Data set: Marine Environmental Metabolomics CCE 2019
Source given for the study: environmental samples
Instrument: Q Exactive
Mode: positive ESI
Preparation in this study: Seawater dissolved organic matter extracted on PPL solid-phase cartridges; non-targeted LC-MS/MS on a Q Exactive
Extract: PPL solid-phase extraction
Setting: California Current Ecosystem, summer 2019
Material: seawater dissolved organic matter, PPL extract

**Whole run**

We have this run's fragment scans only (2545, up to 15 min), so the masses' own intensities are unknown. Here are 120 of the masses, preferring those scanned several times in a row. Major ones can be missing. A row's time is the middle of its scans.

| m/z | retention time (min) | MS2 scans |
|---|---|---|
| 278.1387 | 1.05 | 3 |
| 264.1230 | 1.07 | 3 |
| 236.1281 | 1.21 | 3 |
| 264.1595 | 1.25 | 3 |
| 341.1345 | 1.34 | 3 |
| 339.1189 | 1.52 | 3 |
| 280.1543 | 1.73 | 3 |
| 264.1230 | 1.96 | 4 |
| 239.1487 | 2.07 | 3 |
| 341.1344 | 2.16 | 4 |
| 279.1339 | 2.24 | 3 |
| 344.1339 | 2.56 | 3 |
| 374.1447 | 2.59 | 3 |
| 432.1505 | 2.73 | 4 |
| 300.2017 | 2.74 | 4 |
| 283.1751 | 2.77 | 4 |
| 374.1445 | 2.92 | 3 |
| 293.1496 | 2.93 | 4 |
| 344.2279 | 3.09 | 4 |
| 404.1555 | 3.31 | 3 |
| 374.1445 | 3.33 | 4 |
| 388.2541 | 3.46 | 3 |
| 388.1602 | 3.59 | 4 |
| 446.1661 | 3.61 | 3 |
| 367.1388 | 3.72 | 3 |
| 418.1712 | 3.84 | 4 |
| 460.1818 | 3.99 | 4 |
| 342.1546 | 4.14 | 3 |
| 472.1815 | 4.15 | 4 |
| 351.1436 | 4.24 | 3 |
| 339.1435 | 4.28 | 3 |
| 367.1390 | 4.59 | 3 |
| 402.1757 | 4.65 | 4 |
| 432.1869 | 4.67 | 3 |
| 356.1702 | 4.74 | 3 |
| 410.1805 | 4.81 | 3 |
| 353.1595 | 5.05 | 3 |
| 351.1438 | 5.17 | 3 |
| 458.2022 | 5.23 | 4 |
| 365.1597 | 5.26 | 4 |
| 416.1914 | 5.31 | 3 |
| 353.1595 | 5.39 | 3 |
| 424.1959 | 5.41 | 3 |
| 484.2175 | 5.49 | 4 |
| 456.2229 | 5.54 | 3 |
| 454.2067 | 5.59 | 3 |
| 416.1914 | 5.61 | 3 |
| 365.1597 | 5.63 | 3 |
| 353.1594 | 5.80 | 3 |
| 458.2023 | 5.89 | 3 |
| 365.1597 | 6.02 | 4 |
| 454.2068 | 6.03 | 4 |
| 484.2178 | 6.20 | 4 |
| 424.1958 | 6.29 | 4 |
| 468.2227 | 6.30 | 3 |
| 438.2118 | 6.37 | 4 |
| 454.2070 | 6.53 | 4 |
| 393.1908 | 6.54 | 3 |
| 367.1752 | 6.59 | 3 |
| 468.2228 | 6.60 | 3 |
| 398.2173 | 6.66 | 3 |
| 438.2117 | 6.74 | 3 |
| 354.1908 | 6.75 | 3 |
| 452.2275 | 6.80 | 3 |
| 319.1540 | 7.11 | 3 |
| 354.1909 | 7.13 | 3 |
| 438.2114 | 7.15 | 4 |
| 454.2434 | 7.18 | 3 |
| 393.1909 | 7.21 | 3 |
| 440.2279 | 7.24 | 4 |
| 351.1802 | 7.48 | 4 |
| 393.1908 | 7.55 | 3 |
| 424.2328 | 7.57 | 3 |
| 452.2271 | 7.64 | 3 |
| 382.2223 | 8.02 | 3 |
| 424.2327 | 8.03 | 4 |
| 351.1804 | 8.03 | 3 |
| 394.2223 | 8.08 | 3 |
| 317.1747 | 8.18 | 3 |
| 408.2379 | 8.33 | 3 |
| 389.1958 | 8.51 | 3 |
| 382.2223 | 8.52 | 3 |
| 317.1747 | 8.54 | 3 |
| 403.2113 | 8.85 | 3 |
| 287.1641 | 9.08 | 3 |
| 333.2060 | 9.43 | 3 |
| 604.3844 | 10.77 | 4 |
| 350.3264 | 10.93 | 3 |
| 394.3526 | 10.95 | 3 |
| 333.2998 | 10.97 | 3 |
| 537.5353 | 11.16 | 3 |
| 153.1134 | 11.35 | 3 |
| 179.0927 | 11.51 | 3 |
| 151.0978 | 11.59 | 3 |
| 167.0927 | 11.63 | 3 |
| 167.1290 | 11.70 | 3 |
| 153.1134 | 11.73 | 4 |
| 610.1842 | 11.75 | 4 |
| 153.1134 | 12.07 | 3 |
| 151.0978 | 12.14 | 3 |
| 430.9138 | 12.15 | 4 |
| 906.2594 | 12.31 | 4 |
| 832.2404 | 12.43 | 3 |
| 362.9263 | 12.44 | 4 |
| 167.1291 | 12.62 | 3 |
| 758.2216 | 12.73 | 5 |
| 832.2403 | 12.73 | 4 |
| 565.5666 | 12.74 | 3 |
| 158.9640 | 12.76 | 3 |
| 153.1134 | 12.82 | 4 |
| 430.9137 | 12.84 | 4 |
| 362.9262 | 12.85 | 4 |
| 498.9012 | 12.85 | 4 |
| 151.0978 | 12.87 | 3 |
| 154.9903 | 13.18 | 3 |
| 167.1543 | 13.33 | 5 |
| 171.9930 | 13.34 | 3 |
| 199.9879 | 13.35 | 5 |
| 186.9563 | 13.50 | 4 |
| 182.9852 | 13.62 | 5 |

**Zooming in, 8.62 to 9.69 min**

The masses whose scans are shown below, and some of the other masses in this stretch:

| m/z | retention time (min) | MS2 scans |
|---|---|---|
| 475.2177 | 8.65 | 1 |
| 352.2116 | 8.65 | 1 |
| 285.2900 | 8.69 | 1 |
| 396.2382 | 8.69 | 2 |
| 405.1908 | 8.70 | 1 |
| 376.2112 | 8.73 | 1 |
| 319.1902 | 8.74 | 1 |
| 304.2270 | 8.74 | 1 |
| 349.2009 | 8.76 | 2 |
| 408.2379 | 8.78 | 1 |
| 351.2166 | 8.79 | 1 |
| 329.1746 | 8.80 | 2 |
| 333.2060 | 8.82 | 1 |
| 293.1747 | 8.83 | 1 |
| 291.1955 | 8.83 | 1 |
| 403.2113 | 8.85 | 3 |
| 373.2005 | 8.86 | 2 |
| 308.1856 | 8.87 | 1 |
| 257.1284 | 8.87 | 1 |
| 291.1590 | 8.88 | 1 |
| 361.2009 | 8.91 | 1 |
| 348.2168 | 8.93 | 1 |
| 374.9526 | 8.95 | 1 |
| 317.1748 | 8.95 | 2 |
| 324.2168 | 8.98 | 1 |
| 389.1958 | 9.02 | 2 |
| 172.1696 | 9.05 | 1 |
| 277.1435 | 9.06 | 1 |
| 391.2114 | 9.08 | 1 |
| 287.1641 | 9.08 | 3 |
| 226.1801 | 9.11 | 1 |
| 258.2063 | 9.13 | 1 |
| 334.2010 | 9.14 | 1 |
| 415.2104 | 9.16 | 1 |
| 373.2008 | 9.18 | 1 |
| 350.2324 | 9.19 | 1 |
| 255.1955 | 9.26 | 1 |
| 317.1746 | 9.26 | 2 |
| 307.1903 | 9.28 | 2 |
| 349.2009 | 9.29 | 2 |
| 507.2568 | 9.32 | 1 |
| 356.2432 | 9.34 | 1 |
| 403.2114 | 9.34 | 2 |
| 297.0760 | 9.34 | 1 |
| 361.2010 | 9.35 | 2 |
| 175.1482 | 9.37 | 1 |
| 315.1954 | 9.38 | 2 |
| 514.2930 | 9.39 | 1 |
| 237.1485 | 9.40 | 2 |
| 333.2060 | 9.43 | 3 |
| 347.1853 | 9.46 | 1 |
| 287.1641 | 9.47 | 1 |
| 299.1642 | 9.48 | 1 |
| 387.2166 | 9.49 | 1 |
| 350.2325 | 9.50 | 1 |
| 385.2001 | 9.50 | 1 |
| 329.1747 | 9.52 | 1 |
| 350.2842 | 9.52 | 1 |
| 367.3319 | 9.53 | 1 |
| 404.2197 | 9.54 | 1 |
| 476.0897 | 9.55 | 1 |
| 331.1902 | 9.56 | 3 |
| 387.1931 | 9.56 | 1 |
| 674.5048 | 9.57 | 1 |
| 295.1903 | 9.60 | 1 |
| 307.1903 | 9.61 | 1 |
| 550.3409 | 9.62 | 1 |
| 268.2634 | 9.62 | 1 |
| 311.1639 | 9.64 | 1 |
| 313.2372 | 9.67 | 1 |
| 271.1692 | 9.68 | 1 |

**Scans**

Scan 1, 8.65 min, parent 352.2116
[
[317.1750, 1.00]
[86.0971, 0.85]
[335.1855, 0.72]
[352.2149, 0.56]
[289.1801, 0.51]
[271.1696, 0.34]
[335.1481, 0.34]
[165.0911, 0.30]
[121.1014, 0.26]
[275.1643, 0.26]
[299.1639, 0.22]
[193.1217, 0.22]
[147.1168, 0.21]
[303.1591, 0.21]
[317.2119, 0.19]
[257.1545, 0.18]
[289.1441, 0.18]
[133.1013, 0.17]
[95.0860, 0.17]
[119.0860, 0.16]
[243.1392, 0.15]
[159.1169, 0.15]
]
Fragment formulas: 335.1855 C19H27O5+, 317.1750 C19H25O4+, 289.1801 C18H25O3+. The ion is C19H30NO5+.

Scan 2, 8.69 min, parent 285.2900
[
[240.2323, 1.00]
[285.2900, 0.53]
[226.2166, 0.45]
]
Assigned ions: 240.2323 C15H30NO+, 226.2166 C14H28NO+. Ion C17H37N2O+, likely [M+H]+ of C17H36N2O; structure open.
Candidates for C17H36N2O [M+H]+, with the chance of each: N-[3-(Dimethylamino)propyl]dodecanamide, CCCCCCCCCCCC(=O)NCCCN(C)C 0.17; not listed 0.83

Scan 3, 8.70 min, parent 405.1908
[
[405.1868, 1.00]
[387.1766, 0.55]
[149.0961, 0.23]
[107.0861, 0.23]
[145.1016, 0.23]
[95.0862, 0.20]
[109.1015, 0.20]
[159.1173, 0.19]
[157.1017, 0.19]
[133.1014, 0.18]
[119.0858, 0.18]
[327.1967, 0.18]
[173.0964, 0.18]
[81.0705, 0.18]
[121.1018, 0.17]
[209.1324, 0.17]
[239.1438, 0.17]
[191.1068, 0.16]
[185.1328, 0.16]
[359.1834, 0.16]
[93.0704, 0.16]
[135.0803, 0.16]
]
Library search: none. Formula: undetermined. Low-mass fragments fit 159.1173 C12H15+, 149.0961 C10H13O+, 109.1015 C8H13+, 107.0861 C8H11+, 95.0862 C7H11+.

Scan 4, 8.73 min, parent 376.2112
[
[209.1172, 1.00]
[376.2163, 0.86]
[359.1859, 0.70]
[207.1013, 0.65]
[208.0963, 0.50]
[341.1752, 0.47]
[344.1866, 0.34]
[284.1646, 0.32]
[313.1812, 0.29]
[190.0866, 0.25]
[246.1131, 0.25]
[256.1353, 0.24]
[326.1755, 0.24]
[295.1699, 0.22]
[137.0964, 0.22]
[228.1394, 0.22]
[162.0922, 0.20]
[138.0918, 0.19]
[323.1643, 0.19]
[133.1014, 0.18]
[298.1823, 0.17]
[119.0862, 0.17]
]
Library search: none. Formula: undetermined. Precursor loses NH3 to 359.1859, CH4O to 344.1866, H2O + NH3 to 341.1752. Low-mass fragments fit 138.0918 C8H12NO+, 137.0964 C9H13O+, 133.1014 C10H13+, 119.0862 C9H11+.

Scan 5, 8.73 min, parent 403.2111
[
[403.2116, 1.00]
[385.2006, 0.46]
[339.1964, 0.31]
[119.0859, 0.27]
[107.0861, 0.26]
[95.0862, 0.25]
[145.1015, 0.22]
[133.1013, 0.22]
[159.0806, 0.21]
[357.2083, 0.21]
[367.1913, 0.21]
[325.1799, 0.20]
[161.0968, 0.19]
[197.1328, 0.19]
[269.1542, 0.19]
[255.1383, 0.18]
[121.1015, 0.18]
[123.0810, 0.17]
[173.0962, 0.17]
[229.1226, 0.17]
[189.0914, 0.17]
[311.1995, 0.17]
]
Assigned ions: 339.1964 C22H27O3+, 119.0859 C9H11+, 107.0861 C8H11+, 95.0862 C7H11+. The ion is C23H31O6+.

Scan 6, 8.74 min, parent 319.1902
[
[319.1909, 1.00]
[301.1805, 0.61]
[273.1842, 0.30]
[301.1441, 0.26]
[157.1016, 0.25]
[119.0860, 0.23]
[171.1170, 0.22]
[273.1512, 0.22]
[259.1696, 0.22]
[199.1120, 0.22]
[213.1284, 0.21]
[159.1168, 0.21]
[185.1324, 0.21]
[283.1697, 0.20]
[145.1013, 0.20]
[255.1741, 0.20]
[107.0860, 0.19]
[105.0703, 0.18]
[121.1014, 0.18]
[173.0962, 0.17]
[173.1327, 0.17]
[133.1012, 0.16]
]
Peaks explained: 301.1805 C19H25O3+, 171.1170 C13H15+, 119.0860 C9H11+. The ion is C19H27O4+.

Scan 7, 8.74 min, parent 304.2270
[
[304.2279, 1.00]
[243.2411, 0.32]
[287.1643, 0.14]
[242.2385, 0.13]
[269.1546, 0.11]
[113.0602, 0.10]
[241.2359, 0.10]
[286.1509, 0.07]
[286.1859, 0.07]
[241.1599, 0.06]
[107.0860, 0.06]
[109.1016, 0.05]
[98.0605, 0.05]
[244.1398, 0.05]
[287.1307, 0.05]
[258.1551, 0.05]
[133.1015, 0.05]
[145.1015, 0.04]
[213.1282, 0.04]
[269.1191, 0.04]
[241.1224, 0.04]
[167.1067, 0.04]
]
Best ion formula, uncertain: C19H30NO2+. A better scan would help confirm this.

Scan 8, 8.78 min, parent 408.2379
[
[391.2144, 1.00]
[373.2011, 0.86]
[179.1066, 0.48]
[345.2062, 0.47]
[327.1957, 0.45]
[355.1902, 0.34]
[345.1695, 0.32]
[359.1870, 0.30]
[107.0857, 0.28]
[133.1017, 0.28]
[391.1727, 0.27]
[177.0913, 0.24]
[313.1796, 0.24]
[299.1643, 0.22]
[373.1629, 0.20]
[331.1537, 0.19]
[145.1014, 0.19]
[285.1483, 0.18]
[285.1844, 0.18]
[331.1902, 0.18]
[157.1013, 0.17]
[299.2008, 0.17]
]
Fragments: 373.2011 C22H29O5+, 345.2062 C21H29O4+, 327.1957 C21H27O3+, 179.1066 C11H15O2+. Ion C22H34NO6+, likely [M+NH4]+ of C22H30O6; structure open.

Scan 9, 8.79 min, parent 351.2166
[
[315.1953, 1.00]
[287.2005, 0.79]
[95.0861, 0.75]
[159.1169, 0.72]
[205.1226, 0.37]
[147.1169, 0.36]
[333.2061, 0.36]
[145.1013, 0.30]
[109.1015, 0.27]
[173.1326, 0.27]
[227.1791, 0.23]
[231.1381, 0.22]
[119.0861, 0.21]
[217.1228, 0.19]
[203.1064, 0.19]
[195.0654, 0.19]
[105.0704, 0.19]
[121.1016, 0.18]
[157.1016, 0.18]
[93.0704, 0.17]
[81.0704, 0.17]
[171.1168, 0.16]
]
Assigned product ions: 287.2005 C19H27O2+, 95.0861 C7H11+. Ion C20H31O5+, likely [M+H]+ of C20H30O5; structure open.

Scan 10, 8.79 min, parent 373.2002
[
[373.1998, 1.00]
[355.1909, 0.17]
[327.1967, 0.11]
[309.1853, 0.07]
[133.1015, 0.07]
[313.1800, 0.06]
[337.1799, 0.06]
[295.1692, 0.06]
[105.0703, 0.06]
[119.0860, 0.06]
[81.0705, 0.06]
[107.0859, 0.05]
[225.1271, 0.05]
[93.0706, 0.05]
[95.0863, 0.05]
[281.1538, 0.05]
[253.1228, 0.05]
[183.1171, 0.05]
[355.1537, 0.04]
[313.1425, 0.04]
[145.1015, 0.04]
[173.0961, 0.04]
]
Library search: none. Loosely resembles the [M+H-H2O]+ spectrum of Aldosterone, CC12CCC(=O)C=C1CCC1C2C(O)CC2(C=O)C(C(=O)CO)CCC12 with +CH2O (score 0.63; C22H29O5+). Candidate ion formulas, none certain: C22H29O5+ 0.86. Under C22H29O5+: fragments: 355.1909 C22H27O4+, 337.1799 C22H25O3+, 327.1967 C21H27O3+, 313.1800 C20H25O3+, 309.1853 C21H25O2+, 133.1015 C10H13+. Precursor loses H2O to 355.1909, CH2O2 to 327.1967, C2H4O2 to 313.1800, CH2O2 + H2O to 309.1853.

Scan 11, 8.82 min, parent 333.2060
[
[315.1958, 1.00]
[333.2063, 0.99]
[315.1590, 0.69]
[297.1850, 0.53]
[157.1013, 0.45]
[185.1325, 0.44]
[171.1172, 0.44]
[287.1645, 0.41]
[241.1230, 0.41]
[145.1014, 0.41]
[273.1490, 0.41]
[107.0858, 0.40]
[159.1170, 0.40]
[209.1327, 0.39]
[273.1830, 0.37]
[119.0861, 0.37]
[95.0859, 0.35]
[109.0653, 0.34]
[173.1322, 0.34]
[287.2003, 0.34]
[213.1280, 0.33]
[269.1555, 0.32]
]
Elutes with scan 9, and the two masses fit one molecule, C20H30O5, as [M+H]+ there and [M+H-H2O]+ here. So this ion is probably C20H29O4+.

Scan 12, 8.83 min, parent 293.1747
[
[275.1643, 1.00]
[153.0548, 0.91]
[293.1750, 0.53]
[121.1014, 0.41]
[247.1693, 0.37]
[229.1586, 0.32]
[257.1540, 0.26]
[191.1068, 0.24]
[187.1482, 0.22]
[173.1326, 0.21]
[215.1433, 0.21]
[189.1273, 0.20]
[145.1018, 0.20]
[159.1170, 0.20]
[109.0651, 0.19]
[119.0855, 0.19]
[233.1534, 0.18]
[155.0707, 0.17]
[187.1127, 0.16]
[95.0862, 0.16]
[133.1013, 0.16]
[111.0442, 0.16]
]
Fragments: 275.1643 C17H23O3+, 153.0548 C8H9O3+. The ion is C17H25O4+.

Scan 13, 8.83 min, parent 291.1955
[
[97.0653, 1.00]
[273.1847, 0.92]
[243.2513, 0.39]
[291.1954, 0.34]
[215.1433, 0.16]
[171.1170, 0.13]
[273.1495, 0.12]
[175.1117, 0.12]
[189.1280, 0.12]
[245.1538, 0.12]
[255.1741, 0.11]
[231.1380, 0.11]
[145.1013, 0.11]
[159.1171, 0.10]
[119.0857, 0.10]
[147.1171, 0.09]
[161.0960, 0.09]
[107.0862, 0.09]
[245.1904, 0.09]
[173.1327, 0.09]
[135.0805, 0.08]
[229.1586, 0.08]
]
Assigned ions: 215.1433 C15H19O+, 175.1117 C12H15O+, 171.1170 C13H15+, 97.0653 C6H9O+. The ion is C18H27O3+.

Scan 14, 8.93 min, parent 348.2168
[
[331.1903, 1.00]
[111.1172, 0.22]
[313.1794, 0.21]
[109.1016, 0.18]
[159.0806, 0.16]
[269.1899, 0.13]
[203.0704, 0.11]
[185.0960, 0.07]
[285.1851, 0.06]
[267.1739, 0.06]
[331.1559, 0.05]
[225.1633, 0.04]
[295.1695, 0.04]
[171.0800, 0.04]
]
Assigned product ions: 159.0806 C11H11O+, 111.1172 C8H15+, 109.1016 C8H13+. Ion C20H30NO4+, likely [M+NH4]+ of C20H26O4; structure open.

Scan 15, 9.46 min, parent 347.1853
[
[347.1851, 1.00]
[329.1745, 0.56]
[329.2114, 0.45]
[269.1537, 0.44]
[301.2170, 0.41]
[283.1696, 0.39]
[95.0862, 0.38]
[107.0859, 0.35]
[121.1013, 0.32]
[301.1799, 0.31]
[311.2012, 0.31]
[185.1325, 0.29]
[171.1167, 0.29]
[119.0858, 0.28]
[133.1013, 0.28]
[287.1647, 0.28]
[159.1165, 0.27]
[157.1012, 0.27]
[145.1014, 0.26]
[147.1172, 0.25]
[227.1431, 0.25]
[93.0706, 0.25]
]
Assigned product ions: 283.1696 C19H23O2+, 269.1537 C18H21O2+. The ion is C20H27O5+.

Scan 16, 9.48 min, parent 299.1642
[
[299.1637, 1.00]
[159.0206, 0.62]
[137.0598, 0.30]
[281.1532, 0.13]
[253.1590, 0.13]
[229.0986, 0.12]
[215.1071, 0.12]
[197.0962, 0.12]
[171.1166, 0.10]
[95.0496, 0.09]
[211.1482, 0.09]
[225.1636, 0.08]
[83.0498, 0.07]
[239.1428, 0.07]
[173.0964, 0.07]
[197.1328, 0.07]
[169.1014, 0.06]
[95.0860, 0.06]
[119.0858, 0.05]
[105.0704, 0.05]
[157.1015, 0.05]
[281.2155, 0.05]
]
Assigned product ions: 253.1590 C18H21O+, 137.0598 C8H9O2+. The ion is C19H23O3+.

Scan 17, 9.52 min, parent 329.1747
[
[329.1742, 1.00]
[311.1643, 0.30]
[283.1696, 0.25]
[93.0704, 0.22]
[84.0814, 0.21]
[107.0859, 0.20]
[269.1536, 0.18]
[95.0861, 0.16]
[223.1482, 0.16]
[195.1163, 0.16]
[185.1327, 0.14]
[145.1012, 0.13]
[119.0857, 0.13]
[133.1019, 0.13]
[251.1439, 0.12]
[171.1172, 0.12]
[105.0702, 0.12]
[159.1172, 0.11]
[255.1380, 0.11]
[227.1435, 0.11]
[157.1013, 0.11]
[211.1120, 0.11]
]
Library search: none. Formula: undetermined. Precursor loses H2O to 311.1643, CH2O2 to 283.1696, C2H4O2 to 269.1536. Low-mass fragments fit 119.0857 C9H11+, 107.0859 C8H11+, 95.0861 C7H11+, 93.0704 C7H9+, 84.0814 C5H10N+. Commonly read as 84.0814 (lysine or pipecolate immonium), though other structures fit.

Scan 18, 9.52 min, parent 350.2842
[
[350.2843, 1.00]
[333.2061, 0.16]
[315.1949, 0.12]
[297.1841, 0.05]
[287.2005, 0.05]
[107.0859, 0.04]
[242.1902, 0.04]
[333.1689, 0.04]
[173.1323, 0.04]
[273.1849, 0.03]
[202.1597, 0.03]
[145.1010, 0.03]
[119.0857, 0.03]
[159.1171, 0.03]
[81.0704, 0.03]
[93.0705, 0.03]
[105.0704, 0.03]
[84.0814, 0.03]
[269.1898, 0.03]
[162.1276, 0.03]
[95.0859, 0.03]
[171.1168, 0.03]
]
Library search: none. Formula: undetermined. Low-mass fragments fit 159.1171 C12H15+, 119.0857 C9H11+, 107.0859 C8H11+, 93.0705 C7H9+, 81.0704 C6H9+.

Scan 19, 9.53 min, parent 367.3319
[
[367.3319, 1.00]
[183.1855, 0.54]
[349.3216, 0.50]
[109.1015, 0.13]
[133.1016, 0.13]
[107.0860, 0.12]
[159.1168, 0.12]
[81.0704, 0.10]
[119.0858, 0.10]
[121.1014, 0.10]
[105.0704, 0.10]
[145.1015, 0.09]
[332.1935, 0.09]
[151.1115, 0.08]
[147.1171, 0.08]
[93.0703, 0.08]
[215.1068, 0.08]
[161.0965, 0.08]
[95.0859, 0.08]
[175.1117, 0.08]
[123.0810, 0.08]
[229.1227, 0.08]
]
Likely 1,13-diazacyclotetracosane-2,14-dione, O=C1CCCCCCCCCCNC(=O)CCCCCCCCCCN1 (C22H42N2O2, [M+H]+). A better scan would help confirm this.
Candidates for C22H42N2O2 [M+H]+, with the chance of each: 1,13-diazacyclotetracosane-2,14-dione, O=C1CCCCCCCCCCNC(=O)CCCCCCCCCCN1 0.72; not listed 0.28

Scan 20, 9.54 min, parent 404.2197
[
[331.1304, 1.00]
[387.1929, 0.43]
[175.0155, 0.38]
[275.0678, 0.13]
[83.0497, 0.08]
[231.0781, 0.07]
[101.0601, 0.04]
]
Reads as metal adduct ion.

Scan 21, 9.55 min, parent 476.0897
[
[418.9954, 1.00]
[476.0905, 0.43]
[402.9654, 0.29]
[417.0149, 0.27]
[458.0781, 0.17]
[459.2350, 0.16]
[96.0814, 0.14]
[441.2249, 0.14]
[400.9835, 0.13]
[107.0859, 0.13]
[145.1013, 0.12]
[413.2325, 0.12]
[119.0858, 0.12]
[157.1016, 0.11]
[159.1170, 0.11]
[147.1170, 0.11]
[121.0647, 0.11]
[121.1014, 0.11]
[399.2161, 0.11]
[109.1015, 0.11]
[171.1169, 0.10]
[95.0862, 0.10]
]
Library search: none. Formula: undetermined. Low-mass fragments fit 159.1170 C12H15+, 147.1170 C11H15+, 119.0858 C9H11+, 107.0859 C8H11+, 96.0814 C6H10N+.

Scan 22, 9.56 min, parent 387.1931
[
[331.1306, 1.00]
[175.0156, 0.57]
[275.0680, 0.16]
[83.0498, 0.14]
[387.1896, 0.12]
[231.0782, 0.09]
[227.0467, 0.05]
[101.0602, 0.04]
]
Fragments: 331.1306 C17H19N2O5+, 275.0680 C13H11N2O5+. Best ion formula, uncertain: C21H27N2O5+.

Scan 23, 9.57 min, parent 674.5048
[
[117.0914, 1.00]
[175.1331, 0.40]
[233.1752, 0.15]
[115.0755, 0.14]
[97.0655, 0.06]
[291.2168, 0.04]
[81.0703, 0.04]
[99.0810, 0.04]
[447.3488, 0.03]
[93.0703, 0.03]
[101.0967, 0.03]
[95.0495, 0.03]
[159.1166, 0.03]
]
Fragments: 233.1752 C12H25O4+, 175.1331 C9H19O3+, 117.0914 C6H13O2+, 115.0755 C6H11O2+. Likely PPG (11), CC(O)COC(C)COC(C)COC(C)COC(C)COC(C)COC(C)COC(C)COC(C)COC(C)COC(C)CO (C33H68O12, [M+NH4]+). Likely class: Organooxygen compounds.
Candidates for C33H68O12 [M+NH4]+, with the chance of each: PPG (11), CC(O)COC(C)COC(C)COC(C)COC(C)COC(C)COC(C)COC(C)COC(C)COC(C)COC(C)CO 0.70; not listed 0.30

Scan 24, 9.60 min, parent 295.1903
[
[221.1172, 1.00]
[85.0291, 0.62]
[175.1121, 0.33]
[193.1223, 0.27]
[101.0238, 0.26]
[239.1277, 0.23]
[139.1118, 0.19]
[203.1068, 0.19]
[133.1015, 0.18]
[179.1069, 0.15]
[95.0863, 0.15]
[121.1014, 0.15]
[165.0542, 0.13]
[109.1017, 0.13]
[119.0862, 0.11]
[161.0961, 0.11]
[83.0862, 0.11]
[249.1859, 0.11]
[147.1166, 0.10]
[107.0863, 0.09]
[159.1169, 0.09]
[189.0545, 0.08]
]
Peaks explained: 221.1172 C13H17O3+, 193.1223 C12H17O2+, 175.1121 C12H15O+, 85.0291 C4H5O2+. Ion C17H27O4+, likely [M+H]+ of C17H26O4; structure open.

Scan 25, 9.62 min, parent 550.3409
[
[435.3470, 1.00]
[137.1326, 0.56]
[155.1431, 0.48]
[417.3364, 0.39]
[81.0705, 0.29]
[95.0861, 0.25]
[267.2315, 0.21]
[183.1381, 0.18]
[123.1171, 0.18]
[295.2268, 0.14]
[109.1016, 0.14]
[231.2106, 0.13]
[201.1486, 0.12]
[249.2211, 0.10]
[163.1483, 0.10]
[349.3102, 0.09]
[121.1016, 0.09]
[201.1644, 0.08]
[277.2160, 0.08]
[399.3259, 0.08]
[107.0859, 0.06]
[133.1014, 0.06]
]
Ion C27H52NO8S+, likely [M+NH4]+ of C27H48O8S; structure open.

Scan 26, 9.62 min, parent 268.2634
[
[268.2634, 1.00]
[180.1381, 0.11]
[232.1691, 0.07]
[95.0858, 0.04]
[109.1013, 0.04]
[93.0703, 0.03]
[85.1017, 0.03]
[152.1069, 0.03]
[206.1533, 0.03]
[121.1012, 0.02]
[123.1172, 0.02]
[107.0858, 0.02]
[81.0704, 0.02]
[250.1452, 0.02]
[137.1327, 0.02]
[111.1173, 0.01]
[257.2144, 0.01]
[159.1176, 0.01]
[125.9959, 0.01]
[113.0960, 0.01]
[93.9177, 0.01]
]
The ion is C17H34NO+. A better scan would help confirm this.

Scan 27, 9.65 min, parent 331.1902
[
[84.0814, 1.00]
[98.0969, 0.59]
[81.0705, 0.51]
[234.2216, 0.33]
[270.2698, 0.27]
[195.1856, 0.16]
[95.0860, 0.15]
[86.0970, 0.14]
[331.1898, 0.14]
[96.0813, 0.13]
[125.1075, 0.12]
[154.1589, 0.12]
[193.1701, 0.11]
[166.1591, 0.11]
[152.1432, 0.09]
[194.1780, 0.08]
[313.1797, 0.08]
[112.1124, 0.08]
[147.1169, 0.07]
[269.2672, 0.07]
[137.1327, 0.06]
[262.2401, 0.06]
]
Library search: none. Formula: undetermined. Low-mass fragments fit 98.0969 C6H12N+, 95.0860 C7H11+, 86.0970 C5H12N+, 84.0814 C5H10N+, 81.0705 C6H9+. Commonly read as 84.0814 (lysine or pipecolate immonium), though other structures fit.

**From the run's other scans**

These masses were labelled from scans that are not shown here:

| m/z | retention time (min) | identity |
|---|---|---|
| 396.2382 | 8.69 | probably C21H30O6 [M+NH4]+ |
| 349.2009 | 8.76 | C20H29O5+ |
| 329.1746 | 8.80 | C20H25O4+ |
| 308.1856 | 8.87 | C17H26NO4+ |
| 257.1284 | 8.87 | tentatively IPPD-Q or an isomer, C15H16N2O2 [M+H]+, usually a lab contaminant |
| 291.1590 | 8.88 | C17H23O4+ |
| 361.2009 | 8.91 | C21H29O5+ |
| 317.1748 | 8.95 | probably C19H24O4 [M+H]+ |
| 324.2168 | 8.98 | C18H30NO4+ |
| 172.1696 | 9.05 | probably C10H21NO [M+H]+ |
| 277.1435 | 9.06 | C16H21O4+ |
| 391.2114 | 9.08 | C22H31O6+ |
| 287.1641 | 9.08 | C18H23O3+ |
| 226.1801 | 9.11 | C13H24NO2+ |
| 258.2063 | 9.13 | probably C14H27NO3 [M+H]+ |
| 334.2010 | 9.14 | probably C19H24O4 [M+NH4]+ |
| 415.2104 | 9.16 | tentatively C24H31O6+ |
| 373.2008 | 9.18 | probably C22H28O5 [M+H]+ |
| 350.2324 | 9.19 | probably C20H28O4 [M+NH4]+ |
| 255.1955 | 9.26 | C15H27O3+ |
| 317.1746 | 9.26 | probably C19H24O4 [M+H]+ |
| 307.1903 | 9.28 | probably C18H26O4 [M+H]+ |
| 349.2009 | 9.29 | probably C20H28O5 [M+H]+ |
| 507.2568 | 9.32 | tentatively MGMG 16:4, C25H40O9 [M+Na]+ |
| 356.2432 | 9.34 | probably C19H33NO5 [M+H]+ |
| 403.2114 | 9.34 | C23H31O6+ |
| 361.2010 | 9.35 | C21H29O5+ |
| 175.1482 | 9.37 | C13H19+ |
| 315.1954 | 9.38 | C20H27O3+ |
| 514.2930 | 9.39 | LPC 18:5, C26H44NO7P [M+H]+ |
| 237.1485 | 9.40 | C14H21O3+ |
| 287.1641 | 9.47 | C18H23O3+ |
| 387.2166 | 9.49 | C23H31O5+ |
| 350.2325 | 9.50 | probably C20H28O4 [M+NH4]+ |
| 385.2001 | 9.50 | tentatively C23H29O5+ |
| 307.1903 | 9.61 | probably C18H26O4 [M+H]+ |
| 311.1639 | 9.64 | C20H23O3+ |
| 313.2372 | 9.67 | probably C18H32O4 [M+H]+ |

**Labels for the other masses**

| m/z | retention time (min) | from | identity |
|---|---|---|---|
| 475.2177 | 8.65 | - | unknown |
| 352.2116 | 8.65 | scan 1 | C19H30NO5+ |
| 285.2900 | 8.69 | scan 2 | probably C17H36N2O [M+H]+ |
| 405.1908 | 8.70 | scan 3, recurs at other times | unknown (perhaps background, or a peak's tail) |
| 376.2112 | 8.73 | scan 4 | unknown |
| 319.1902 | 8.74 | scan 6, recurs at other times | C19H27O4+ (perhaps background, or a peak's tail) |
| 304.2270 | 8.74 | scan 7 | tentatively C19H30NO2+ |
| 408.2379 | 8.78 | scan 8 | probably C22H30O6 [M+NH4]+ |
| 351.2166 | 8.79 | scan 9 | probably C20H30O5 [M+H]+ |
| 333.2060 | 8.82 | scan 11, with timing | probably [M+H-H2O]+ of the molecule that gives 351.2166 (C20H30O5) |
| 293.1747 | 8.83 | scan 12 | C17H25O4+ |
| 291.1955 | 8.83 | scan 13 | C18H27O3+ |
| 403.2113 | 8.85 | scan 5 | C23H31O6+ |
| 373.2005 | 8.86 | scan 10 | unknown |
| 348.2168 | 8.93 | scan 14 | probably C20H26O4 [M+NH4]+ |
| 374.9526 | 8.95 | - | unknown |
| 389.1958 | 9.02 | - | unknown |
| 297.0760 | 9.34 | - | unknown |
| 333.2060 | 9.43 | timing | probably [M+H]+ of the molecule that gives 350.2325 (C20H28O4) |
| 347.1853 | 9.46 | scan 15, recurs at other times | C20H27O5+ (perhaps background, or a peak's tail) |
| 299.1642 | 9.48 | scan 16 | C19H23O3+ |
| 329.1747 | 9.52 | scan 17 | unknown |
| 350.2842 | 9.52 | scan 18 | unknown |
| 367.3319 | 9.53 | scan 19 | likely 1,13-diazacyclotetracosane-2,14-dione, C22H42N2O2 [M+H]+, usually a lab contaminant |
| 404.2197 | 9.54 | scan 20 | probably a metal adduct ion |
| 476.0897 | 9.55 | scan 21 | unknown |
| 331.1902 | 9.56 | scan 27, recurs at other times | unknown (perhaps background, or a peak's tail) |
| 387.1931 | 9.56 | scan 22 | tentatively C21H27N2O5+ |
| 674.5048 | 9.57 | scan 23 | likely PPG (11), C33H68O12 [M+NH4]+, usually a lab contaminant |
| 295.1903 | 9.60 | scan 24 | probably C17H26O4 [M+H]+ |
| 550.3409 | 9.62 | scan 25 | probably C27H48O8S [M+NH4]+ |
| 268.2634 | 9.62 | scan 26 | probably C17H34NO+ |
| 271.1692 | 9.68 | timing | probably [M+H-2H2O]+ of the molecule that gives 307.1903 (C18H26O4) |

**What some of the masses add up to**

- At 8.79 min, 2 masses probably come from one molecule, C20H30O5: 351.2166 [M+H]+ and 333.2060 [M+H-H2O]+.
- At 9.50 min, 2 masses probably come from one molecule, C20H28O4: 350.2325 [M+NH4]+ and 333.2060 [M+H]+.
- At 9.61 min, 2 masses probably come from one molecule, C18H26O4: 307.1903 [M+H]+ and 271.1692 [M+H-2H2O]+.